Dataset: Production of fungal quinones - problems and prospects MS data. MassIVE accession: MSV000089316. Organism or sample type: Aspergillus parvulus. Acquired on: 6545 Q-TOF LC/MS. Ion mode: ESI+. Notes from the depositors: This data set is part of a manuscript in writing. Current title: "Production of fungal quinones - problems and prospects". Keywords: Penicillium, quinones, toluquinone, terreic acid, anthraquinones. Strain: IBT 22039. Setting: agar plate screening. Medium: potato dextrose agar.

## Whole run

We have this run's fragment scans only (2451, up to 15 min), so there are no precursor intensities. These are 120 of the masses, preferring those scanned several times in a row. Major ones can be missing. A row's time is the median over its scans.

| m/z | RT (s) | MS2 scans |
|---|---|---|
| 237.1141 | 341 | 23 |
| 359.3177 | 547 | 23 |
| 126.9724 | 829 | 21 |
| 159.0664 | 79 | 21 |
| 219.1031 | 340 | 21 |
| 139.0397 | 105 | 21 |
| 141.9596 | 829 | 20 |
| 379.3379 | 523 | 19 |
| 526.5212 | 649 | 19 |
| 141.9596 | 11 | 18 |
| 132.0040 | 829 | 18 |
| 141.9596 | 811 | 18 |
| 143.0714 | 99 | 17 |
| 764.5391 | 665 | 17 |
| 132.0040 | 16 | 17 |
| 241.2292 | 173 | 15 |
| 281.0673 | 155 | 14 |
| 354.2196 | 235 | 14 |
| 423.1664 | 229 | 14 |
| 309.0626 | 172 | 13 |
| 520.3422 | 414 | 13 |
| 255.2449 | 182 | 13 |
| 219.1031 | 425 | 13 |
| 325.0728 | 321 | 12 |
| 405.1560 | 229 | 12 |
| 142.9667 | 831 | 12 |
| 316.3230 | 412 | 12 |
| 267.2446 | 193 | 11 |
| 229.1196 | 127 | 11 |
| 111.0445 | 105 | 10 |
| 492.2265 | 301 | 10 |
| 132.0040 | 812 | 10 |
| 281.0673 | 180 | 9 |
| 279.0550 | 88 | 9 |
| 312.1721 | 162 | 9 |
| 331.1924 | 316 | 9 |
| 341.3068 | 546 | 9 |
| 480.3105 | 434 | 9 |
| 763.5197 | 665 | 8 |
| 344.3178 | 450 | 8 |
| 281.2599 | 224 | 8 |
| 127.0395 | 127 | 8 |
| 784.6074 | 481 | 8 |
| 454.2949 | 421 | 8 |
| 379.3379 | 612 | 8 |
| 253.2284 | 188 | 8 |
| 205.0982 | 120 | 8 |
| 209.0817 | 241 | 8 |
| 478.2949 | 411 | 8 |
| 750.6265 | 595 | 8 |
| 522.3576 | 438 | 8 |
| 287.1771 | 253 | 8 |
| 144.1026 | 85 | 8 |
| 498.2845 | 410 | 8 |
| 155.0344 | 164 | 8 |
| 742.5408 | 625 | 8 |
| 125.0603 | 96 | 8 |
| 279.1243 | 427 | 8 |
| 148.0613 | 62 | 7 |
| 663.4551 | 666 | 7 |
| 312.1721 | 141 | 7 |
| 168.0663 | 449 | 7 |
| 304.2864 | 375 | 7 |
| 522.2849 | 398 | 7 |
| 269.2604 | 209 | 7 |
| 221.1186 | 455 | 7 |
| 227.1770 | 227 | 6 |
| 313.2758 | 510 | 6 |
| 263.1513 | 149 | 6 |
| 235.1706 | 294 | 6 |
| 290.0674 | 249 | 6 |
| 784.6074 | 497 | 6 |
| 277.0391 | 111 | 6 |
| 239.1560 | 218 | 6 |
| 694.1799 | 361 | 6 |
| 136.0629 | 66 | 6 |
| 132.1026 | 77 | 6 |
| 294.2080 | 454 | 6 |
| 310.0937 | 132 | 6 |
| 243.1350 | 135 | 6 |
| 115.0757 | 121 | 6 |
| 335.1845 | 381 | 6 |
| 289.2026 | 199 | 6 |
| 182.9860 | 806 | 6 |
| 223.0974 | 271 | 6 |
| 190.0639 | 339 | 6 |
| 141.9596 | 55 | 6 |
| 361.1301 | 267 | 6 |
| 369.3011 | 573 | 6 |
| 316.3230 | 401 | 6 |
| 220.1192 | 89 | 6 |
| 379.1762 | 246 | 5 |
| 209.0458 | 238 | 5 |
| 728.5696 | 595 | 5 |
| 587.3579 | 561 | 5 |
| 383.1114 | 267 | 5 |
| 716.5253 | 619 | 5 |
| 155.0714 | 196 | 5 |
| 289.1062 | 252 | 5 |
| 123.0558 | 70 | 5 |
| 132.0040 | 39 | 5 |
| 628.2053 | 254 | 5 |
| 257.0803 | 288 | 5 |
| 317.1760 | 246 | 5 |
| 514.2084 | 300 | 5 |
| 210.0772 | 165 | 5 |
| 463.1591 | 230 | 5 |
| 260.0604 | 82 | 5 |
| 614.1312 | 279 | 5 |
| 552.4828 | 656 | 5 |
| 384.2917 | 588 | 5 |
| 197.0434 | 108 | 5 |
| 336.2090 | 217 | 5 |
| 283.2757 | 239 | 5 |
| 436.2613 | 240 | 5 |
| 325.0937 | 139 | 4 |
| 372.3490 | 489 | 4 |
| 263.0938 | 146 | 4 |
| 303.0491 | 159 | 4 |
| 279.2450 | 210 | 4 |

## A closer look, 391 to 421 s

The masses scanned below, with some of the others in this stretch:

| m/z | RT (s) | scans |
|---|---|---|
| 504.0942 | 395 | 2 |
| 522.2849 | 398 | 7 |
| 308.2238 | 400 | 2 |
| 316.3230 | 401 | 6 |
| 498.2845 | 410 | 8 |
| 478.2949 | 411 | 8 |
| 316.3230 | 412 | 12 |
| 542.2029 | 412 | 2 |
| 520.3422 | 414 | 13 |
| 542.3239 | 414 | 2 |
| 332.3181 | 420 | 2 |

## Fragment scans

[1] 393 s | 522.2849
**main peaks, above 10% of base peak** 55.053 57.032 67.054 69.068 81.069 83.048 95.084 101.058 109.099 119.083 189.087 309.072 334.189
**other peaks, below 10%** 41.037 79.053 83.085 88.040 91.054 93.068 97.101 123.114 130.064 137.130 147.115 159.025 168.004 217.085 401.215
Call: Tentative composition C24H45NO9P+. A better scan would help confirm this.

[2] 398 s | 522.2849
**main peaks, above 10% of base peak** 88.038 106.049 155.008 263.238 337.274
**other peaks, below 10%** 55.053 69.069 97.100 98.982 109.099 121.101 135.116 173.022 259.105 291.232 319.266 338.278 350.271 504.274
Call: Composition C24H45NO9P+; not identified further. A better scan would help confirm this.

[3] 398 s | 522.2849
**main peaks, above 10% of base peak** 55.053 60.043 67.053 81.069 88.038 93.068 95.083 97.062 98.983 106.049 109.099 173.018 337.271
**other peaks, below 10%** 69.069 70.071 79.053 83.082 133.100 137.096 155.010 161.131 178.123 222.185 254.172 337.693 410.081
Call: Peaks explained: 88.038 C3H6NO2+, 81.069 C6H9+. Tentatively the lipid LPS 18:2 (C24H44NO9P, [M+H]+).

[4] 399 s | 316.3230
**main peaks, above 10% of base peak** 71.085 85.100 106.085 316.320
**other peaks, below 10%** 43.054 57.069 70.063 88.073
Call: Assigned ions: 85.100 C6H13+, 71.085 C5H11+. Composition C19H42NO2+; not identified further.

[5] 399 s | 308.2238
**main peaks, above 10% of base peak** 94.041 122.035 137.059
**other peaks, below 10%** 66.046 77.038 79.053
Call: Dihydrocapsaicin, C18H29NO3, [M+H]+, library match (level 2). SMILES c1cc(O)c(OC)cc1CNC(=O)CCCCCCC(C)C The spectrum does not separate it from n-vanillyldecanamide (CCCCCCCCCC(=O)NCc1ccc(O)c(OC)c1).

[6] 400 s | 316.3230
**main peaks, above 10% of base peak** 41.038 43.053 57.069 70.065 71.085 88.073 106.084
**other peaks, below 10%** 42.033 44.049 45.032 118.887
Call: Fragment formulas: 71.085 C5H11+, 70.065 C4H8N+, 57.069 C4H9+, 43.053 C3H7+, 42.033 C2H4N+, 41.038 C3H5+. Likely formula C19H41NO2 ([M+H]+, ion C19H42NO2+). Class: Organonitrogen compounds.
Structure candidates for C19H41NO2 [M+H]+, most likely first:
2-[2-hydroxyethyl(pentadecyl)amino]ethanol, CCCCCCCCCCCCCCCN(CCO)CCO, p=44%
2-[2-hydroxyethyl(13-methyltetradecyl)amino]ethanol, CC(C)CCCCCCCCCCCCN(CCO)CCO, p=4%
not listed, p=52%

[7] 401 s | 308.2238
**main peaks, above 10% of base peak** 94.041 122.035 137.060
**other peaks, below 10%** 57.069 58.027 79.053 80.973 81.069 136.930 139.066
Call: Fragment formulas: 137.060 C8H9O2+, 79.053 C6H7+, 57.069 C4H9+. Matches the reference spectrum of Dihydrocapsaicin. Formula C18H29NO3, ion [M+H]+, structure COc1cc(CNC(=O)CCCCCCC(C)C)ccc1O. Ambiguous: n-vanillyldecanamide (CCCCCCCCCC(=O)NCc1ccc(O)c(OC)c1) fits too.

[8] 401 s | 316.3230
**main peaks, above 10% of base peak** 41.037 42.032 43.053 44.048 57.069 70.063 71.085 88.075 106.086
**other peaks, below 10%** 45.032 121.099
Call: Assigned ions: 106.086 C4H12NO2+, 71.085 C5H11+, 57.069 C4H9+, 43.053 C3H7+. Likely formula C19H41NO2 ([M+H]+, ion C19H42NO2+). Class: Organonitrogen compounds.
Structure candidates for C19H41NO2 [M+H]+, most likely first:
2-[2-hydroxyethyl(pentadecyl)amino]ethanol, CCCCCCCCCCCCCCCN(CCO)CCO, p=44%
2-[2-hydroxyethyl(13-methyltetradecyl)amino]ethanol, CC(C)CCCCCCCCCCCCN(CCO)CCO, p=4%
not listed, p=52%

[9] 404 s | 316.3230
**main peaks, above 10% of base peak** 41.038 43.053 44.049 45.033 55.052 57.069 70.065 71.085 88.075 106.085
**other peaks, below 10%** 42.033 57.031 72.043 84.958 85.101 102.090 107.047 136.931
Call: Fragments: 70.065 C4H8N+, 57.069 C4H9+, 43.053 C3H7+. Likely formula C19H41NO2 ([M+H]+, ion C19H42NO2+).
Structure candidates for C19H41NO2 [M+H]+, most likely first:
2-[2-hydroxyethyl(pentadecyl)amino]ethanol, CCCCCCCCCCCCCCCN(CCO)CCO, p=44%
2-[2-hydroxyethyl(13-methyltetradecyl)amino]ethanol, CC(C)CCCCCCCCCCCCN(CCO)CCO, p=4%
not listed, p=52%

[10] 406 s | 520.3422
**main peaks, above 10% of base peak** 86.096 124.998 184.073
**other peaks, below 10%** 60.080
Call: Fragments: 184.073 C5H15NO4P+, 124.998 C2H6O4P+, 86.096 C5H12N+, 60.080 C3H10N+. Lipid: LPC 18:2 (C26H50NO7P, [M+H]+).

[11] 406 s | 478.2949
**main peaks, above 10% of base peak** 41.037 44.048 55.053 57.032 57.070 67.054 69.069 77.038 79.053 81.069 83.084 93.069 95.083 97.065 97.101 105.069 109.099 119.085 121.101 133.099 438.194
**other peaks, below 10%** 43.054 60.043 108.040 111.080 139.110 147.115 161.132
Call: Fragment formulas: 81.069 C6H9+, 55.053 C4H7+. Likely formula C23H44NO7P ([M+H]+, ion C23H45NO7P+).

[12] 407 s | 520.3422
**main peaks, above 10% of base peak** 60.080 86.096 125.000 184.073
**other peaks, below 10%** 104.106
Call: Assigned product ions: 125.000 C2H6O4P+, 86.096 C5H12N+, 60.080 C3H10N+. lysophosphatidylcholine; LPC 18:2; C26H50NO7P; [M+H]+.

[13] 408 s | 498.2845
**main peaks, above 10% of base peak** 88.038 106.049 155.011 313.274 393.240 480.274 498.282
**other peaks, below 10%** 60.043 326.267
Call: Composition C22H45NO9P+; not identified further. A better scan would help confirm this.

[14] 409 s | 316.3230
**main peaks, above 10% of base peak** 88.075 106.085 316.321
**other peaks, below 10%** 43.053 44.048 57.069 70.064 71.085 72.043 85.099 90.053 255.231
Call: Assigned product ions: 71.085 C5H11+, 57.069 C4H9+, 43.053 C3H7+. Composition C19H42NO2+; not identified further.

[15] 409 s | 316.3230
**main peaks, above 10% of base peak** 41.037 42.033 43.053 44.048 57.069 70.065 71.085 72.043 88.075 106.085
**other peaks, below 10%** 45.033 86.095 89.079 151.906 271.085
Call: Assigned product ions: 57.069 C4H9+, 43.053 C3H7+. Likely formula C19H41NO2 ([M+H]+, ion C19H42NO2+).
Structure candidates for C19H41NO2 [M+H]+, most likely first:
2-[2-hydroxyethyl(pentadecyl)amino]ethanol, CCCCCCCCCCCCCCCN(CCO)CCO, p=44%
2-[2-hydroxyethyl(13-methyltetradecyl)amino]ethanol, CC(C)CCCCCCCCCCCCN(CCO)CCO, p=4%
not listed, p=52%

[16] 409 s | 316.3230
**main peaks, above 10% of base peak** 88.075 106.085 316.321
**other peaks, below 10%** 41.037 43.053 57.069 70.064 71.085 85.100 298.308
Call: Assigned product ions: 71.085 C5H11+, 57.069 C4H9+, 43.053 C3H7+. Composition C19H42NO2+; not identified further.

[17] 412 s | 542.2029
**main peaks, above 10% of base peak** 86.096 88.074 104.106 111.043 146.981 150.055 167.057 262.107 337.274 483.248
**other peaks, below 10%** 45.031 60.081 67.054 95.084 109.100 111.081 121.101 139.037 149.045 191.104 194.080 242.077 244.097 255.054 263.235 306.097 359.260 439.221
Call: Small ions: 104.106 C5H14NO+, 95.084 C7H11+, 88.074 C4H10NO+, 86.096 C5H12N+, 60.081 C3H10N+.

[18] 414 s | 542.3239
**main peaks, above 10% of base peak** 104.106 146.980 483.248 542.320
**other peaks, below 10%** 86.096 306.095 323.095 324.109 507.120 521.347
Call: Appears at about the same time as scan 10, and together they fit one molecule, C26H50NO7P, as [M+H]+ there and [M+Na]+ here. The ion is then C26H50NNaO7P+.

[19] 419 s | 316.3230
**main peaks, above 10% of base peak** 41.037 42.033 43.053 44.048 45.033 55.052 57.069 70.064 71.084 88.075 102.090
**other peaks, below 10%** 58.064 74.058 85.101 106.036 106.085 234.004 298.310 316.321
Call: Fragment formulas: 70.064 C4H8N+, 57.069 C4H9+, 43.053 C3H7+. Likely formula C19H41NO2 ([M+H]+, ion C19H42NO2+). Class: Organonitrogen compounds.
Structure candidates for C19H41NO2 [M+H]+, most likely first:
2-[2-hydroxyethyl(pentadecyl)amino]ethanol, CCCCCCCCCCCCCCCN(CCO)CCO, p=44%
2-[2-hydroxyethyl(13-methyltetradecyl)amino]ethanol, CC(C)CCCCCCCCCCCCN(CCO)CCO, p=4%
not listed, p=52%

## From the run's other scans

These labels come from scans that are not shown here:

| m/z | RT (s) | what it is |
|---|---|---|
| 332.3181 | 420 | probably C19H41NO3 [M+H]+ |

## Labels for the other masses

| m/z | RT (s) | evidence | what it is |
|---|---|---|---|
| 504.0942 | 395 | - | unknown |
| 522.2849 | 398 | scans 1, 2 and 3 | tentatively LPS 18:2, C24H44NO9P [M+H]+ |
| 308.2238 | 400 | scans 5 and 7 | putatively Dihydrocapsaicin or an isomer, C18H29NO3 [M+H]+ |
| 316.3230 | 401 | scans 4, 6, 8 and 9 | probably C19H41NO2 [M+H]+ |
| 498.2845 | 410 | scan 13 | probably C22H45NO9P+ |
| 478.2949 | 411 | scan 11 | probably C23H44NO7P [M+H]+ |
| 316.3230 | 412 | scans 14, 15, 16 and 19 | probably C19H41NO2 [M+H]+ |
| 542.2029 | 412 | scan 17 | unknown |
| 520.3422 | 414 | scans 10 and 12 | LPC 18:2, C26H50NO7P [M+H]+ |
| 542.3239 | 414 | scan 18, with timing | probably [M+Na]+ of the molecule that gives 520.3422 (LPC 18:2) |

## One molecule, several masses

- At 414 s, 2 masses probably come from one molecule, LPC 18:2 (C26H50NO7P): 520.3422 [M+H]+ and 542.3239 [M+Na]+.